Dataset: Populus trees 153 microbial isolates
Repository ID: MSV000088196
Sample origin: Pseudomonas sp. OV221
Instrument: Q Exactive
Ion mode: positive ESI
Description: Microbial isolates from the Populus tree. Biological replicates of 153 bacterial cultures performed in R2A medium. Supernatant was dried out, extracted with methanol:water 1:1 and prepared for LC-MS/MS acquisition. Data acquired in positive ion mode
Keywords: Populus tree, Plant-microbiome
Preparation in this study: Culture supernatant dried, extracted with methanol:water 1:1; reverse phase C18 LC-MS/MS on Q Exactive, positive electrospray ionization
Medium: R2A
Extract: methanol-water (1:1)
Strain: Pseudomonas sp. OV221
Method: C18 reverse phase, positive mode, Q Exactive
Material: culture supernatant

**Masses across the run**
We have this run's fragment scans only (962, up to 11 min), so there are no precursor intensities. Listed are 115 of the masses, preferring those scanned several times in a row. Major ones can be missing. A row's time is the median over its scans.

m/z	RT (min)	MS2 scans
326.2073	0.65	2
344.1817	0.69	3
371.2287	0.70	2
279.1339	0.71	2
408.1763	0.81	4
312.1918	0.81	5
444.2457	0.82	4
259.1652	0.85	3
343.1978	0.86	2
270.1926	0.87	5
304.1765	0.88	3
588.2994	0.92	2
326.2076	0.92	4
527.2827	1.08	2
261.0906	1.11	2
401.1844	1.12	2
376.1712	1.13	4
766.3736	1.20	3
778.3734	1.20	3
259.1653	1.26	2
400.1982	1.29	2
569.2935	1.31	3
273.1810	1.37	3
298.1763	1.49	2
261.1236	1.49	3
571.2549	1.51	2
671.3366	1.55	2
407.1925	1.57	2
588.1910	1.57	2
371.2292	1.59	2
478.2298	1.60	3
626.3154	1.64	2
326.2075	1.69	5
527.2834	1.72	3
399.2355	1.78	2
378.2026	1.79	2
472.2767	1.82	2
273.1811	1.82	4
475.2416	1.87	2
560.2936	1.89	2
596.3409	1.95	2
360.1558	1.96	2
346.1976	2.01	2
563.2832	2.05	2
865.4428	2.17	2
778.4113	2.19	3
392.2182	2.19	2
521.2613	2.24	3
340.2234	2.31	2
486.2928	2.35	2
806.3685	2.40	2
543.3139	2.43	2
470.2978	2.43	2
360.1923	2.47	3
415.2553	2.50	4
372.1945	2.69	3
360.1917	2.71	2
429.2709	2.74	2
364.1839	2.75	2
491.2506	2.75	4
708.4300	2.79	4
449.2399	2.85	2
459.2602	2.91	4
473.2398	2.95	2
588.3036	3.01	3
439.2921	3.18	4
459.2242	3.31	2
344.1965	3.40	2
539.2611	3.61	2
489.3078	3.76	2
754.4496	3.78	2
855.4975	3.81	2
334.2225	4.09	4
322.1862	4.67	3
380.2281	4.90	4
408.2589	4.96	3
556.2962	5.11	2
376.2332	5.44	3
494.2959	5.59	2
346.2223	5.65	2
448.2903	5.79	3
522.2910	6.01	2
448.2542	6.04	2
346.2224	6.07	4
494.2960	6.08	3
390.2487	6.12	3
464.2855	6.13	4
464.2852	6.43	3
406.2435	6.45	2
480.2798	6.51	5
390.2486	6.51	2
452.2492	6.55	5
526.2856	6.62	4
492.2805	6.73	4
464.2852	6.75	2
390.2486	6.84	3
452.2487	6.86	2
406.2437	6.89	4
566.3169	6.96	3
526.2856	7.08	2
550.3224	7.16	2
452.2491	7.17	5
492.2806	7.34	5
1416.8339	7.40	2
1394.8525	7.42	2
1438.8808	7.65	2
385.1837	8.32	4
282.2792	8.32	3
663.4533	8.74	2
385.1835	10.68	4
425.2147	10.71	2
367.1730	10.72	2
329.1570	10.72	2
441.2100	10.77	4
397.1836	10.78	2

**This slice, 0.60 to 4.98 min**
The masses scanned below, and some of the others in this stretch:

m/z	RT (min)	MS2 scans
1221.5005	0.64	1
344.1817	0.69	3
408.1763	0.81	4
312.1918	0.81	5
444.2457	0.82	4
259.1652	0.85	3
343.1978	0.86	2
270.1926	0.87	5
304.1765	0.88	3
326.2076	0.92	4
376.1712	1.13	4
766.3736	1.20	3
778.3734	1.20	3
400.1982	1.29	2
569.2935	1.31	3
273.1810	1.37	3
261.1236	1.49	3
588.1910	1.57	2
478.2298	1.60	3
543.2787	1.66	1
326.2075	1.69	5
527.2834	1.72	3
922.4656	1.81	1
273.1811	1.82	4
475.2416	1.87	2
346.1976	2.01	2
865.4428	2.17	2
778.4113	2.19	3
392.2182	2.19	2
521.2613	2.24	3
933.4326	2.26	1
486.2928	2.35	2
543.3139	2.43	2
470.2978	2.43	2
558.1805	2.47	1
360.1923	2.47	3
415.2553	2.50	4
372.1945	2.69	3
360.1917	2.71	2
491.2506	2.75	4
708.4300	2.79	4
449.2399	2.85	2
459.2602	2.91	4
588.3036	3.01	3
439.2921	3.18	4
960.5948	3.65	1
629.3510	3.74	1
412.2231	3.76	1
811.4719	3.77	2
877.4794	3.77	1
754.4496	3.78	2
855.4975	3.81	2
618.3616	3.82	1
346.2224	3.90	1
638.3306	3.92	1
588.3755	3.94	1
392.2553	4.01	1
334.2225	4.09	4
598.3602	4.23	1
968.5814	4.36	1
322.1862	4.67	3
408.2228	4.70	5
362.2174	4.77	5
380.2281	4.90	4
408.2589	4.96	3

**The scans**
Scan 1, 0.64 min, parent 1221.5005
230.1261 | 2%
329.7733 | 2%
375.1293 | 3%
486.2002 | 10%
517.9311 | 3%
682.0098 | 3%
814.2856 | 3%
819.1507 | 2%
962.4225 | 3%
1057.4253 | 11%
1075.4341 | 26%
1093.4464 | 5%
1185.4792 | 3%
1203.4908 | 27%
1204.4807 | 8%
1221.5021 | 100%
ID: Neutral losses: H2O to 1203.4908, 2 H2O to 1185.4792. Formula: undetermined. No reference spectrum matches.

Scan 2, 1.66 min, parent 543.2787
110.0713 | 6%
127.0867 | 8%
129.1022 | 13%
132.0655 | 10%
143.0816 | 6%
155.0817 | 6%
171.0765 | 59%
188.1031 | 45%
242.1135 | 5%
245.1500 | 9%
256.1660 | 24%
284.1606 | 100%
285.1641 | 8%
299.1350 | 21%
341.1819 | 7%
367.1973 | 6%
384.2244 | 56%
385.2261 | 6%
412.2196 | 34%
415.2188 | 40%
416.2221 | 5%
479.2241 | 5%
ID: Likely formula C23H38N6O9 ([M+H]+, ion C23H39N6O9+). Estimated probability 0.89.
Peak assignments:
- m/z 110.0713 C5H8N3+
- m/z 127.0867 C6H11N2O+
- m/z 129.1022 C6H13N2O+
- m/z 132.0655 C5H10NO3+
- m/z 143.0816 C6H11N2O2+
- m/z 155.0817 C7H11N2O2+
- m/z 171.0765 C7H11N2O3+
- m/z 188.1031 C7H14N3O3+
- m/z 242.1135 C10H16N3O4+
- m/z 245.1500 C11H21N2O4+
- m/z 256.1660 C12H22N3O3+
- m/z 284.1606 C13H22N3O4+
- m/z 412.2196 C18H30N5O6+
- m/z 415.2188 C18H31N4O7+
- m/z 479.2241 C21H31N6O7+

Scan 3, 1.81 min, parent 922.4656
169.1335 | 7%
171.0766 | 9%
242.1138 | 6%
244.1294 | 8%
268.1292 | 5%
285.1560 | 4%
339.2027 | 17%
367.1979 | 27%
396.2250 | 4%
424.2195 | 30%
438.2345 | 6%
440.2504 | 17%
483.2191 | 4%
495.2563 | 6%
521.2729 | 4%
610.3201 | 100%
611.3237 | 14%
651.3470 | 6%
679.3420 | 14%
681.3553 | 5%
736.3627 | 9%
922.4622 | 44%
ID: Fragments with one fitting formula: 171.0766 C7H11N2O3+, 169.1335 C9H17N2O+. Formula: undetermined. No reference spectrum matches.

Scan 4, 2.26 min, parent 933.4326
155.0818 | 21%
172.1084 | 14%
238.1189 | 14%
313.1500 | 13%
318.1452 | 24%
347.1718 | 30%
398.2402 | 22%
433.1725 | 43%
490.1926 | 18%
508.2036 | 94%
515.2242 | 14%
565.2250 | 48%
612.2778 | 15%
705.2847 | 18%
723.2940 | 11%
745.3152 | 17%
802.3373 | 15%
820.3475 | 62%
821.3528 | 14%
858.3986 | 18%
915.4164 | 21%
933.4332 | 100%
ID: Neutral losses: C2H5NO2 to 858.3986. Fragments with one fitting formula: 172.1084 C7H14N3O2+, 155.0818 C7H11N2O2+. Formula: undetermined. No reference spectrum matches.

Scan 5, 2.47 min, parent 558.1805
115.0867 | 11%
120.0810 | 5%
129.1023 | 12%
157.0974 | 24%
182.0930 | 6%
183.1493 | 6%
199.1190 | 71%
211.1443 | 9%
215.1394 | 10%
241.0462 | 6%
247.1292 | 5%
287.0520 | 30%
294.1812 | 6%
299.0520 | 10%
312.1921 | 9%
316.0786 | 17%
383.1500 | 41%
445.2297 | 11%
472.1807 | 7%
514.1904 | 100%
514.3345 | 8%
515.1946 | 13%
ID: Neutral losses: CO2 to 514.1904. Fragments with one fitting formula: 157.0974 C7H13N2O2+, 129.1023 C6H13N2O+, 120.0810 C8H10N+, 115.0867 C5H11N2O+. Formula: undetermined. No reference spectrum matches.

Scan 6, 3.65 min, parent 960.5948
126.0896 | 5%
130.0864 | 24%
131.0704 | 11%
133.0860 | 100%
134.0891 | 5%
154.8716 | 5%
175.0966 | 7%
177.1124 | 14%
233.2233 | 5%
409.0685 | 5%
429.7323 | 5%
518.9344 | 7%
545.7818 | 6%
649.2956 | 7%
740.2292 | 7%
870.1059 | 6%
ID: Tentative composition C42H90NO22+. Estimated probability 0.89.
Peak assignments:
- m/z 131.0704 C6H11O3+
- m/z 133.0860 C6H13O3+
- m/z 175.0966 C8H15O4+
- m/z 177.1124 C8H17O4+

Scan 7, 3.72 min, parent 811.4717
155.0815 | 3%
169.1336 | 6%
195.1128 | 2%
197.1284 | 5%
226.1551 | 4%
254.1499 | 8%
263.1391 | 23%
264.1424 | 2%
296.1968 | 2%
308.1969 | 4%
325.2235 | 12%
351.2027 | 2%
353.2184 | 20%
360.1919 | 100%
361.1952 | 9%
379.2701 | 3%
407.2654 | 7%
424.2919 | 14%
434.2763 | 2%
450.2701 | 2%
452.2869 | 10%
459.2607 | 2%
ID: Tentative composition C41H63N8O9+. Estimated probability 0.76.
Peak assignments:
- m/z 169.1336 C9H17N2O+
- m/z 197.1284 C10H17N2O2+
- m/z 254.1499 C12H20N3O3+
- m/z 263.1391 C14H19N2O3+
- m/z 360.1919 C19H26N3O4+

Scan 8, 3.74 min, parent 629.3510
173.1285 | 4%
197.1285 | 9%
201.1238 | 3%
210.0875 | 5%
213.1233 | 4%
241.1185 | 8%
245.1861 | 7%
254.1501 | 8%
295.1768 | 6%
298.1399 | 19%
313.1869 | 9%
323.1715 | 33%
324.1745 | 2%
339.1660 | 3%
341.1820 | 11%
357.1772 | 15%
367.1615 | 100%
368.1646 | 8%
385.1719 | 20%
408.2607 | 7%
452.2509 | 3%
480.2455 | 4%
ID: Tentative composition C28H49N6O10+. Estimated probability 0.65.
Peak assignments:
- m/z 197.1285 C10H17N2O2+
- m/z 210.0875 C9H12N3O3+
- m/z 241.1185 C11H17N2O4+
- m/z 245.1861 C12H25N2O3+
- m/z 254.1501 C12H20N3O3+
- m/z 295.1768 C14H23N4O3+
- m/z 298.1399 C13H20N3O5+
- m/z 385.1719 C16H25N4O7+
- m/z 480.2455 C22H34N5O7+

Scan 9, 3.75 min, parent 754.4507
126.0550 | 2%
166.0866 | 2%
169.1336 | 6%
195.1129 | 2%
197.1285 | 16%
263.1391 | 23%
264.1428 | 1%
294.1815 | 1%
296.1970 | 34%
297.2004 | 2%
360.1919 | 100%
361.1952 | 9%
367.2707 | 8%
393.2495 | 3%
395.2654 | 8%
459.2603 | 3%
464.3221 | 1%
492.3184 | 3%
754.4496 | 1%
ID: Likely formula C39H59N7O8 ([M+H]+, ion C39H60N7O8+). Estimated probability 0.88. Likely class: Polypeptides.
Structure candidates for C39H59N7O8 [M+H]+, most likely first:
- CC(C)C(N)C(=O)N1CCCC1C(=O)NC(C(=O)NC(C(=O)N1CCCC1C(=O)N1CCCC1C(=O)NC(Cc1ccccc1)C(=O)O)C(C)C)C(C)C (in silico) 0.12
- not listed 0.88
Peak assignments:
- m/z 169.1336 C9H17N2O+
- m/z 197.1285 C10H17N2O2+
- m/z 263.1391 C14H19N2O3+
- m/z 296.1970 C15H26N3O3+
- m/z 360.1919 C19H26N3O4+
- m/z 754.4496 precursor

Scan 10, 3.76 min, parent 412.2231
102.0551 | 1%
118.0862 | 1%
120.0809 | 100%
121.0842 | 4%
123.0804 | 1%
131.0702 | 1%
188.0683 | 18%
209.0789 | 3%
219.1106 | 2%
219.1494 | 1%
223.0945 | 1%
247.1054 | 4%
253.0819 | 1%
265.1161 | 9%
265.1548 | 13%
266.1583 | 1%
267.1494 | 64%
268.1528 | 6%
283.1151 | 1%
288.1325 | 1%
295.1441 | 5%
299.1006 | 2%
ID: Likely Phe-Phe-Val, CC(C)C(NC(=O)C(Cc1ccccc1)NC(=O)C(N)Cc1ccccc1)C(=O)O or a close isomer (C23H29N3O4, [M+H]+). Estimated probability 0.73. Likely class: Carboxylic acids and derivatives.
Peak assignments:
- m/z 120.0809 C8H10N+
- m/z 265.1548 C14H21N2O3+
- m/z 267.1494 C17H19N2O+
- m/z 295.1441 C18H19N2O2+

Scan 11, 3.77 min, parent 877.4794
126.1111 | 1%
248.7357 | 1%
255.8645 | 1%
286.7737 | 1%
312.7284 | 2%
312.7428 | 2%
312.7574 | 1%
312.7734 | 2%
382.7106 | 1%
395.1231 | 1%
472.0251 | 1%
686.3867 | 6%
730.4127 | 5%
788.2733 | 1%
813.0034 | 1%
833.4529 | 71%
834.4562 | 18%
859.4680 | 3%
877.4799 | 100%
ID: Tentatively CC(C)C(NC(=O)C(NC(=O)C1CCCN1C(=O)C(N)C(C)O)C(C)C)C(=O)NC(C(=O)N1CCCC1C(=O)N1CCCC1C(=O)NC(Cc1ccccc1)C(=O)O)C(C)C or a related isomer (C43H66N8O10, [M+Na]+). Estimated probability 0.58. Likely class: Polypeptides. This ion alone may not settle the call.
Peak assignments:
- m/z 833.4529 C41H62N8NaO9+ (loss of C2H4O)
- m/z 859.4680 C43H64N8NaO9+ (loss of H2O)
- m/z 877.4799 precursor

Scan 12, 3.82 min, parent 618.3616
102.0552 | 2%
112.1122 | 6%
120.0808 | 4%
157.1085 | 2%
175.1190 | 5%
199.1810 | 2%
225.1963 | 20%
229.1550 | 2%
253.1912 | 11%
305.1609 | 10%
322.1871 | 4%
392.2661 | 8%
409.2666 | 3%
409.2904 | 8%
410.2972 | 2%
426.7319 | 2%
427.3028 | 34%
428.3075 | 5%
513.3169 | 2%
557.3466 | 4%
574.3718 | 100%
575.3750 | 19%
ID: Likely formula C30H47N7O7 ([M+H]+, ion C30H48N7O7+). Estimated probability 0.70.
Peak assignments:
- m/z 112.1122 C7H14N+
- m/z 175.1190 C6H15N4O2+
- m/z 225.1963 C13H25N2O+
- m/z 253.1912 C14H25N2O2+
- m/z 409.2904 C19H41N2O7+
- m/z 427.3028 C20H39N6O4+
- m/z 574.3718 C29H48N7O5+ (loss of CO2)

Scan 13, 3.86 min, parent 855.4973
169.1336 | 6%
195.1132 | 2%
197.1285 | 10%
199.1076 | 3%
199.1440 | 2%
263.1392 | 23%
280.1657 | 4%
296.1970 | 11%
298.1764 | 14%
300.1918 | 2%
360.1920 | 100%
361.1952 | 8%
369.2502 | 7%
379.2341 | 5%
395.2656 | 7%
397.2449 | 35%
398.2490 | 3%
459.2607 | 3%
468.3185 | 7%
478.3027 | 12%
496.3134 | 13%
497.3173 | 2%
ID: Comes out with scan 11, and together they fit one molecule, C43H66N8O10, as [M+Na]+ there and [M+H]+ here. Tentatively CC(C)C(NC(=O)C(NC(=O)C1CCCN1C(=O)C(N)C(C)O)C(C)C)C(=O)NC(C(=O)N1CCCC1C(=O)N1CCCC1C(=O)NC(Cc1ccccc1)C(=O)O)C(C)C or a related isomer (C43H66N8O10, [M+H]+). Estimated probability 0.63. Likely class: Polypeptides.
Peak assignments:
- m/z 169.1336 C9H17N2O+
- m/z 197.1285 C10H17N2O2+
- m/z 263.1392 C14H19N2O3+
- m/z 296.1970 C15H26N3O3+
- m/z 298.1764 C14H24N3O4+

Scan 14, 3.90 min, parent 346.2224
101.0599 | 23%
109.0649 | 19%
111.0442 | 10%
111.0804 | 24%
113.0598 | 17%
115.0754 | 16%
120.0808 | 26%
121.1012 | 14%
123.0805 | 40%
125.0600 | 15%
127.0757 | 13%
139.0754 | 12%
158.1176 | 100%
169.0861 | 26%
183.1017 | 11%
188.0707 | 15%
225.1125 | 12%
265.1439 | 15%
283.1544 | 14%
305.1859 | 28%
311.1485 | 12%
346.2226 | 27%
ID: Tentative composition C17H32NO6+. Estimated probability 0.56.
Peak assignments:
- m/z 101.0599 C5H9O2+
- m/z 109.0649 C7H9O+
- m/z 111.0442 C6H7O2+
- m/z 111.0804 C7H11O+
- m/z 113.0598 C6H9O2+
- m/z 115.0754 C6H11O2+
- m/z 120.0808 C8H10N+
- m/z 121.1012 C9H13+
- m/z 123.0805 C8H11O+
- m/z 125.0600 C7H9O2+
- m/z 127.0757 C7H11O2+
- m/z 139.0754 C8H11O2+
- m/z 158.1176 C8H16NO2+
- m/z 169.0861 C9H13O3+
- m/z 183.1017 C10H15O3+
- m/z 188.0707 C11H10NO2+
- m/z 265.1439 C15H21O4+
- m/z 283.1544 C15H23O5+
- m/z 346.2226 precursor

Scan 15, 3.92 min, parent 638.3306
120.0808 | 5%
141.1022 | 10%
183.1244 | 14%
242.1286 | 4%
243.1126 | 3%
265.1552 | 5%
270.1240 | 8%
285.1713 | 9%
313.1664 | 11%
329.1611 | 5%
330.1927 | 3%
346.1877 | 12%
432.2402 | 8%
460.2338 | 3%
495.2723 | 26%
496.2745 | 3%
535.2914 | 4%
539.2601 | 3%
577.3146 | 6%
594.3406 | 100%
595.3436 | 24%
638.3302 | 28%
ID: Tentative composition C32H44N7O7+. Estimated probability 0.69.
Peak assignments:
- m/z 120.0808 C8H10N+
- m/z 141.1022 C7H13N2O+
- m/z 183.1244 C8H15N4O+
- m/z 265.1552 C14H21N2O3+
- m/z 270.1240 C15H16N3O2+
- m/z 285.1713 C16H21N4O+
- m/z 313.1664 C17H21N4O2+
- m/z 432.2402 C25H30N5O2+
- m/z 495.2723 C26H35N6O4+
- m/z 577.3146 C31H41N6O5+ (loss of CH3NO2)
- m/z 594.3406 C31H44N7O5+ (loss of CO2)
- m/z 638.3302 precursor

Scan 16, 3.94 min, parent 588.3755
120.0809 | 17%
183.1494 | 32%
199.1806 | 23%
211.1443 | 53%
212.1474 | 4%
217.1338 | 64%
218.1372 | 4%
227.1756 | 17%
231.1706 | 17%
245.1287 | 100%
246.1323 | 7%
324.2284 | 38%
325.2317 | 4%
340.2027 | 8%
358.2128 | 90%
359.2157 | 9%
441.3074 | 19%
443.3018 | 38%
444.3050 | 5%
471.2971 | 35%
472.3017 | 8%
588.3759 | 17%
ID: Likely formula C31H49N5O6 ([M+H]+, ion C31H50N5O6+). Estimated probability 1.00. Likely class: Polypeptides.
Structure candidates for C31H49N5O6 [M+H]+, most likely first:
- CCC(C)C(NC(=O)C(NC(=O)C1CCCN1C(=O)C(N)Cc1ccccc1)C(C)CC)C(=O)NC(C(=O)O)C(C)C 0.15
- CCC(C)C(NC(=O)C1CCCN1C(=O)C(N)Cc1ccccc1)C(=O)NC(CC(C)C)C(=O)NC(C(=O)O)C(C)C 0.04
- not listed 0.81
Peak assignments:
- m/z 120.0809 C8H10N+
- m/z 183.1494 C10H19N2O+
- m/z 199.1806 C11H23N2O+
- m/z 211.1443 C11H19N2O2+
- m/z 217.1338 C13H17N2O+
- m/z 227.1756 C12H23N2O2+
- m/z 231.1706 C11H23N2O3+
- m/z 245.1287 C14H17N2O2+
- m/z 324.2284 C17H30N3O3+
- m/z 340.2027 C20H26N3O2+
- m/z 358.2128 C20H28N3O3+
- m/z 441.3074 C22H41N4O5+
- m/z 443.3018 C25H39N4O3+
- m/z 471.2971 C26H39N4O4+
- m/z 588.3759 precursor

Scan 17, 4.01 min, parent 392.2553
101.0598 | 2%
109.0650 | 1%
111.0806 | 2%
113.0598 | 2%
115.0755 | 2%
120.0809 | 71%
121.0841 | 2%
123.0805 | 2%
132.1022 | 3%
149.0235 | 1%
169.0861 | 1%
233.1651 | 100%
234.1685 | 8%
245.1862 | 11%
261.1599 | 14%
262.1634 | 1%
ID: Tentatively Phe-Leu-Leu, CC(C)CC(NC(=O)C(CC(C)C)NC(=O)C(N)Cc1ccccc1)C(=O)O or a related isomer (C21H33N3O4, [M+H]+). Estimated probability 0.53. Likely class: Polypeptides.
Structure candidates for C21H33N3O4 [M+H]+, most likely first:
- Phe-Leu-Leu, CC(C)CC(NC(=O)C(CC(C)C)NC(=O)C(N)Cc1ccccc1)C(=O)O 0.34
- Phe-Leu-Ile, CCC(C)C(NC(=O)C(CC(C)C)NC(=O)C(N)Cc1ccccc1)C(=O)O 0.14
- Phe-Ile-Leu, CCC(C)C(NC(=O)C(N)Cc1ccccc1)C(=O)NC(CC(C)C)C(=O)O 0.08
- Phe-Ile-Ile, CCC(C)C(NC(=O)C(NC(=O)C(N)Cc1ccccc1)C(C)CC)C(=O)O 0.05
- not listed 0.39
Peak assignments:
- m/z 120.0809 C8H10N+
- m/z 233.1651 C14H21N2O+
- m/z 245.1862 C12H25N2O3+
- m/z 261.1599 C15H21N2O2+

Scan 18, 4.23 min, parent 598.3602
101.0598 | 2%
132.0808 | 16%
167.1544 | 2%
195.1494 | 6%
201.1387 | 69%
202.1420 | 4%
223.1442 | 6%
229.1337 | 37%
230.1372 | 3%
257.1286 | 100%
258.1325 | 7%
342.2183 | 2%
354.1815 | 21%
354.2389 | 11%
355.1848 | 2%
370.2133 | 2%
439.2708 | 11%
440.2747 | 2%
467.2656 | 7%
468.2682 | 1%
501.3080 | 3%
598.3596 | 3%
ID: Likely formula C32H47N5O6 ([M+H]+, ion C32H48N5O6+). Estimated probability 0.79. Likely class: Carboxylic acids and derivatives.
Peak assignments:
- m/z 132.0808 C9H10N+
- m/z 195.1494 C11H19N2O+
- m/z 201.1387 C13H17N2+
- m/z 223.1442 C12H19N2O2+
- m/z 229.1337 C14H17N2O+
- m/z 257.1286 C15H17N2O2+
- m/z 354.1815 C20H24N3O3+
- m/z 354.2389 C18H32N3O4+
- m/z 439.2708 C25H35N4O3+
- m/z 467.2656 C26H35N4O4+
- m/z 598.3596 precursor

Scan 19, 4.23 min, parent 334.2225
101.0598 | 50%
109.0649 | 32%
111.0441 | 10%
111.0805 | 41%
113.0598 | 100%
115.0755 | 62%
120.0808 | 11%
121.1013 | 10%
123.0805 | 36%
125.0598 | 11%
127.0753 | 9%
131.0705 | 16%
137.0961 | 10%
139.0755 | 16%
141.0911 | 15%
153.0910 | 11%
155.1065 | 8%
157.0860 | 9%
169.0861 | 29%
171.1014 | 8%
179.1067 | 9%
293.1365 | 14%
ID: Likely formula C16H28O6 ([M+NH4]+, ion C16H32NO6+). Estimated probability 0.86.
Peak assignments:
- m/z 101.0598 C5H9O2+
- m/z 109.0649 C7H9O+
- m/z 111.0441 C6H7O2+
- m/z 111.0805 C7H11O+
- m/z 113.0598 C6H9O2+
- m/z 115.0755 C6H11O2+
- m/z 121.1013 C9H13+
- m/z 123.0805 C8H11O+
- m/z 125.0598 C7H9O2+
- m/z 127.0753 C7H11O2+
- m/z 131.0705 C6H11O3+
- m/z 137.0961 C9H13O+
- m/z 139.0755 C8H11O2+
- m/z 141.0911 C8H13O2+
- m/z 153.0910 C9H13O2+
- m/z 155.1065 C9H15O2+
- m/z 157.0860 C8H13O3+
- m/z 169.0861 C9H13O3+
- m/z 171.1014 C9H15O3+
- m/z 179.1067 C11H15O2+

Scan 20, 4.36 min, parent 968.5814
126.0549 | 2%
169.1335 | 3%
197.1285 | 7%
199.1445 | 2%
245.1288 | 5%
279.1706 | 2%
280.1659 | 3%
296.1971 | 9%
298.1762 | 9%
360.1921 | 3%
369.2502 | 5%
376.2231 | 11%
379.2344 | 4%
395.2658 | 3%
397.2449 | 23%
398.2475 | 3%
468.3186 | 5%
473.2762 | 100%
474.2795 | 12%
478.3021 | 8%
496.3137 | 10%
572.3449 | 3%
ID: Tentatively CC(C)CC(NC(=O)C(Cc1ccccc1)NC(=O)C1CCCN1C(=O)C1CCCN1C(=O)C(NC(=O)C(NC(=O)C(NC(=O)C1CCCN1C(=O)C(N)C(C)O)C(C)C)C(C)C)C(C)C)C(=O)O or a related isomer (C49H77N9O11, [M+H]+). Estimated probability 0.51. Likely class: Polypeptides.
Structure candidates for C49H77N9O11 [M+H]+, most likely first:
- CC(C)CC(NC(=O)C(Cc1ccccc1)NC(=O)C1CCCN1C(=O)C1CCCN1C(=O)C(NC(=O)C(NC(=O)C(NC(=O)C1CCCN1C(=O)C(N)C(C)O)C(C)C)C(C)C)C(C)C)C(=O)O 0.38
- not listed 0.62
Peak assignments:
- m/z 197.1285 C10H17N2O2+
- m/z 245.1288 C14H17N2O2+
- m/z 296.1971 C15H26N3O3+
- m/z 298.1762 C14H24N3O4+
- m/z 376.2231 C20H30N3O4+

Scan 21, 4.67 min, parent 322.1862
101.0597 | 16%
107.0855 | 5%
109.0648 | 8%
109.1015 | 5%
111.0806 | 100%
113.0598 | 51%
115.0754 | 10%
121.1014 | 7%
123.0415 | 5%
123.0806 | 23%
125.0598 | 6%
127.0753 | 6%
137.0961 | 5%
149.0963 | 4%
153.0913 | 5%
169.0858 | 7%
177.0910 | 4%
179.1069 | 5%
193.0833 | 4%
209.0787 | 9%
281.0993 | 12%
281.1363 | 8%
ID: Likely formula C14H24O7 ([M+NH4]+, ion C14H28NO7+). Estimated probability 0.88.
Peak assignments:
- m/z 101.0597 C5H9O2+
- m/z 107.0855 C8H11+
- m/z 109.0648 C7H9O+
- m/z 109.1015 C8H13+
- m/z 111.0806 C7H11O+
- m/z 113.0598 C6H9O2+
- m/z 115.0754 C6H11O2+
- m/z 121.1014 C9H13+
- m/z 123.0806 C8H11O+
- m/z 125.0598 C7H9O2+
- m/z 127.0753 C7H11O2+
- m/z 137.0961 C9H13O+
- m/z 149.0963 C10H13O+
- m/z 153.0913 C9H13O2+
- m/z 169.0858 C9H13O3+
- m/z 177.0910 C11H13O2+
- m/z 179.1069 C11H15O2+

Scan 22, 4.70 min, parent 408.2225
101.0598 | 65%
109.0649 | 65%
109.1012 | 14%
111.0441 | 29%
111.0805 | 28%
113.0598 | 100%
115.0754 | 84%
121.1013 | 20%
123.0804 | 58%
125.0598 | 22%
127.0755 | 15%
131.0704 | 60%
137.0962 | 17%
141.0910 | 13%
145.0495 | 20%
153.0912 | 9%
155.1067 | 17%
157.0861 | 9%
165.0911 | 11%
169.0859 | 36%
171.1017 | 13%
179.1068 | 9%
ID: Likely formula C18H30O9 ([M+NH4]+, ion C18H34NO9+). Estimated probability 0.76.
Peak assignments:
- m/z 101.0598 C5H9O2+
- m/z 109.0649 C7H9O+
- m/z 109.1012 C8H13+
- m/z 111.0441 C6H7O2+
- m/z 111.0805 C7H11O+
- m/z 113.0598 C6H9O2+
- m/z 115.0754 C6H11O2+
- m/z 121.1013 C9H13+
- m/z 123.0804 C8H11O+
- m/z 125.0598 C7H9O2+
- m/z 127.0755 C7H11O2+
- m/z 131.0704 C6H11O3+
- m/z 137.0962 C9H13O+
- m/z 141.0910 C8H13O2+
- m/z 145.0495 C6H9O4+
- m/z 153.0912 C9H13O2+
- m/z 155.1067 C9H15O2+
- m/z 157.0861 C8H13O3+
- m/z 165.0911 C10H13O2+
- m/z 169.0859 C9H13O3+
- m/z 171.1017 C9H15O3+
- m/z 179.1068 C11H15O2+

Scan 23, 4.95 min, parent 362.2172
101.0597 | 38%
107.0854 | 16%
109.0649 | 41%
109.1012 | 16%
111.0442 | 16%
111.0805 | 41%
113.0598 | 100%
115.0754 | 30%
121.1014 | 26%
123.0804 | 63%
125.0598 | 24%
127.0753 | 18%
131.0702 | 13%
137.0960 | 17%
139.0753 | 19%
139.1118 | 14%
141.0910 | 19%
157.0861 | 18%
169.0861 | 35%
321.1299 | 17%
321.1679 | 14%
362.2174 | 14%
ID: Likely formula C17H28O7 ([M+NH4]+, ion C17H32NO7+). Estimated probability 0.76.
Peak assignments:
- m/z 101.0597 C5H9O2+
- m/z 107.0854 C8H11+
- m/z 109.0649 C7H9O+
- m/z 109.1012 C8H13+
- m/z 111.0442 C6H7O2+
- m/z 111.0805 C7H11O+
- m/z 113.0598 C6H9O2+
- m/z 115.0754 C6H11O2+
- m/z 121.1014 C9H13+
- m/z 123.0804 C8H11O+
- m/z 125.0598 C7H9O2+
- m/z 127.0753 C7H11O2+
- m/z 131.0702 C6H11O3+
- m/z 137.0960 C9H13O+
- m/z 139.0753 C8H11O2+
- m/z 139.1118 C9H15O+
- m/z 141.0910 C8H13O2+
- m/z 157.0861 C8H13O3+
- m/z 169.0861 C9H13O3+
- m/z 362.2174 precursor

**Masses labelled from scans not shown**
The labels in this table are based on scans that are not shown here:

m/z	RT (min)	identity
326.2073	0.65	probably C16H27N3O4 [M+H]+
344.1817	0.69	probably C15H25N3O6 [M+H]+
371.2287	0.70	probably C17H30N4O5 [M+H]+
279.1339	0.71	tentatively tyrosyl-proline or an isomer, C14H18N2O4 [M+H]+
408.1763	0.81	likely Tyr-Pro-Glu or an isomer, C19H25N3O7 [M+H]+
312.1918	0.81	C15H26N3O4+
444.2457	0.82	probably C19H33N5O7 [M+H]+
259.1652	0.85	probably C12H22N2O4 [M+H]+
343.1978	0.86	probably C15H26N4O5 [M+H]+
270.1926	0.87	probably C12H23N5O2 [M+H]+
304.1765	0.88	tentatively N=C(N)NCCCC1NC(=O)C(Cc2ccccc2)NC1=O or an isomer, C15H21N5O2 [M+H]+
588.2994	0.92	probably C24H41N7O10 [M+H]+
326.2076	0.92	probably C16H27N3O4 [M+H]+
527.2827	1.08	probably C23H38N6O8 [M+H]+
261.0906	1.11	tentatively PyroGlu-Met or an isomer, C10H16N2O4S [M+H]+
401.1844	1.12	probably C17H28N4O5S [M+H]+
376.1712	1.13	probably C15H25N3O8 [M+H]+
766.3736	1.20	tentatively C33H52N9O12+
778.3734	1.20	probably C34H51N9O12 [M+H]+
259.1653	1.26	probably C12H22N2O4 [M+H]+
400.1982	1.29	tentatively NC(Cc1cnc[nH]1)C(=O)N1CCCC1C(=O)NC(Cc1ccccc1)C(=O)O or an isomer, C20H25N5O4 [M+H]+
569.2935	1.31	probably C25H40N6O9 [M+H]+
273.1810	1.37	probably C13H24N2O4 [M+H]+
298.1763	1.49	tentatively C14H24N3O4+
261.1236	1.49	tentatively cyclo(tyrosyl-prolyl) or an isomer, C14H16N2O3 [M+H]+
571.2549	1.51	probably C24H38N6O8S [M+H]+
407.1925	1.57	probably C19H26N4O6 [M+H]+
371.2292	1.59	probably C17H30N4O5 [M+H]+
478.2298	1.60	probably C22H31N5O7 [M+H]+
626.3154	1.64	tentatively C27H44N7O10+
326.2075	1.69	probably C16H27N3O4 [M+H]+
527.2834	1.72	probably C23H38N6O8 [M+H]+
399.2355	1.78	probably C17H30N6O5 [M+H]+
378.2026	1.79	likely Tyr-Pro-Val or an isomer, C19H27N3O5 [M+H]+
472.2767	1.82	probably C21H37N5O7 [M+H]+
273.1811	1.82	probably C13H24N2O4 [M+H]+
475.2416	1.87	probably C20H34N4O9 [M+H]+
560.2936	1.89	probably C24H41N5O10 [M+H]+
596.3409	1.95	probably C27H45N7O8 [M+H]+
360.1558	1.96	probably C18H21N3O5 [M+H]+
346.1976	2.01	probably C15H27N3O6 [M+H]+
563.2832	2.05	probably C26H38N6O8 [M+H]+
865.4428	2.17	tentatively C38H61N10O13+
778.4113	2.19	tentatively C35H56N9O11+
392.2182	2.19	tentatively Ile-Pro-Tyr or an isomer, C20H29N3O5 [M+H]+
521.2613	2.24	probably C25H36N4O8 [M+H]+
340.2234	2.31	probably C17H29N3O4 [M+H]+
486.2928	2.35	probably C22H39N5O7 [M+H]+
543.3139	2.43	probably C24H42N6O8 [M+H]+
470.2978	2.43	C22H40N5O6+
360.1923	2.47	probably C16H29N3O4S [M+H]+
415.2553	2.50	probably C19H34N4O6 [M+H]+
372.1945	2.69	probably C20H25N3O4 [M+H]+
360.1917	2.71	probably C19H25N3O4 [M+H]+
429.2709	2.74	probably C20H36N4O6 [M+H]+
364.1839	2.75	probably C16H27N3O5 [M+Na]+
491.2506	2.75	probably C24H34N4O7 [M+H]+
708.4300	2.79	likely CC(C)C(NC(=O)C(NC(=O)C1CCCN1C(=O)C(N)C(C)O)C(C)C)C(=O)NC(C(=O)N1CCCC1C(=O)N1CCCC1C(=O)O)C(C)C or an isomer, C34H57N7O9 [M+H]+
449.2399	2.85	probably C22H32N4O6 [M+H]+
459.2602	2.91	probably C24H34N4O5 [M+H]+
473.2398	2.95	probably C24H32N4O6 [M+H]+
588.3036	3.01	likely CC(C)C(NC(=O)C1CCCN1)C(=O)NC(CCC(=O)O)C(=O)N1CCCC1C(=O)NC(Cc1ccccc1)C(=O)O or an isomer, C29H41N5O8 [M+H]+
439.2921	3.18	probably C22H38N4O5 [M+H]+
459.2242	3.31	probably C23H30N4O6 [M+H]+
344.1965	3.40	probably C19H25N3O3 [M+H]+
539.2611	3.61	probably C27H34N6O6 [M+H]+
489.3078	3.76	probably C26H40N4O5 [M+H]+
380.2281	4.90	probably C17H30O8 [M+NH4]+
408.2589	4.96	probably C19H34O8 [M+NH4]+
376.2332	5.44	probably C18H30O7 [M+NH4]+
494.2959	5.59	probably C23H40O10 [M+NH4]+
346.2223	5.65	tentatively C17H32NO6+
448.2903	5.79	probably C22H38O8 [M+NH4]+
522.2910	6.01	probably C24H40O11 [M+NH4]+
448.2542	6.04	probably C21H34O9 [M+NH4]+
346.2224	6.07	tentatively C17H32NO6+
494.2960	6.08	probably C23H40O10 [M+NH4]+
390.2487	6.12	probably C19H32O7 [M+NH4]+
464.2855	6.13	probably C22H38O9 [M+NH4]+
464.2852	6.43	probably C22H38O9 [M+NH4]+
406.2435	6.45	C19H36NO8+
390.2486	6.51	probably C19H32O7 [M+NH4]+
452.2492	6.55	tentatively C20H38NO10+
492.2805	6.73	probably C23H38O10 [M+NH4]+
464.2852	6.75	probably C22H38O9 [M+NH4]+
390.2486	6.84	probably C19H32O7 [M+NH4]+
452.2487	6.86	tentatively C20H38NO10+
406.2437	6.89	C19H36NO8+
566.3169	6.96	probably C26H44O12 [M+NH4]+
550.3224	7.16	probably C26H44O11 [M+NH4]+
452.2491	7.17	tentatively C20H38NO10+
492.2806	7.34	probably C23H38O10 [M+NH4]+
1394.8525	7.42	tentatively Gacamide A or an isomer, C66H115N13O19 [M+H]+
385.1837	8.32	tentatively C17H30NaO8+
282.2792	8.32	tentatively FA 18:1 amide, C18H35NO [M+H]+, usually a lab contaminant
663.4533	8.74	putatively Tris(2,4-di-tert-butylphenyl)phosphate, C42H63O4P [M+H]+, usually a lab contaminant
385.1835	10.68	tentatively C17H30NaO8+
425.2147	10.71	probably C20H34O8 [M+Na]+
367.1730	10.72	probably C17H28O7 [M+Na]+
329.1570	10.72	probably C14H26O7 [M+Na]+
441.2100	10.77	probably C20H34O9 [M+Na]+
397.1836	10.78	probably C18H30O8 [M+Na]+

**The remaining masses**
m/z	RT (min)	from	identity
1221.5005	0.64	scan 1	unassigned
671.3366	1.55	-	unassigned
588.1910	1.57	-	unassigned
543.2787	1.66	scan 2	probably C23H38N6O9 [M+H]+
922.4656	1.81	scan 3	unassigned
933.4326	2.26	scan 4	unassigned
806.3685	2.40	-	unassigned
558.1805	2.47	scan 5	unassigned
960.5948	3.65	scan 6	tentatively C42H90NO22+
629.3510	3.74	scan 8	tentatively C28H49N6O10+
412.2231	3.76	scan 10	likely Phe-Phe-Val or an isomer, C23H29N3O4 [M+H]+
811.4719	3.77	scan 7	tentatively C41H63N8O9+
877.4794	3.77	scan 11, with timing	probably [M+Na]+ of the molecule that gives 855.4975 (C43H66N8O10)
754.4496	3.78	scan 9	probably C39H59N7O8 [M+H]+
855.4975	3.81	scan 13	tentatively CC(C)C(NC(=O)C(NC(=O)C1CCCN1C(=O)C(N)C(C)O)C(C)C)C(=O)NC(C(=O)N1CCCC1C(=O)N1CCCC1C(=O)NC(Cc1ccccc1)C(=O)O)C(C)C or an isomer, C43H66N8O10 [M+H]+
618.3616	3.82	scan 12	probably C30H47N7O7 [M+H]+
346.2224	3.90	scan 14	tentatively C17H32NO6+
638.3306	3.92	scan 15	tentatively C32H44N7O7+
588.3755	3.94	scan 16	probably C31H49N5O6 [M+H]+
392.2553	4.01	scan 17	tentatively Phe-Leu-Leu or an isomer, C21H33N3O4 [M+H]+
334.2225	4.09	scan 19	probably C16H28O6 [M+NH4]+
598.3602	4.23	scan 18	probably C32H47N5O6 [M+H]+
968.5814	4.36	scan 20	tentatively CC(C)CC(NC(=O)C(Cc1ccccc1)NC(=O)C1CCCN1C(=O)C1CCCN1C(=O)C(NC(=O)C(NC(=O)C(NC(=O)C1CCCN1C(=O)C(N)C(C)O)C(C)C)C(C)C)C(C)C)C(=O)O or an isomer, C49H77N9O11 [M+H]+
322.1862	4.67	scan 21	probably C14H24O7 [M+NH4]+
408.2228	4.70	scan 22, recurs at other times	probably C18H30O9 [M+NH4]+ (perhaps background, or a peak's tail)
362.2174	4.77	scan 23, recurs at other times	probably C17H28O7 [M+NH4]+ (perhaps background, or a peak's tail)
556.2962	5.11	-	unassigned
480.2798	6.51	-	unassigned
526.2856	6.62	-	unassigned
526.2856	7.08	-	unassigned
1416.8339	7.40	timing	probably [M+Na]+ of the molecule that gives 1394.8525 (tentatively Gacamide A or an isomer)
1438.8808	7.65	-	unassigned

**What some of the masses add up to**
- At 3.81 min, 2 masses probably come from one molecule, tentatively CC(C)C(NC(=O)C(NC(=O)C1CCCN1C(=O)C(N)C(C)O)C(C)C)C(=O)NC(C(=O)N1CCCC1C(=O)N1CCCC1C(=O)NC(Cc1ccccc1)C(=O)O)C(C)C or an isomer (C43H66N8O10): 855.4975 [M+H]+ and 877.4794 [M+Na]+.
- At 7.42 min, 2 masses probably come from one molecule, tentatively Gacamide A or an isomer (C66H115N13O19): 1394.8525 [M+H]+ and 1416.8339 [M+Na]+.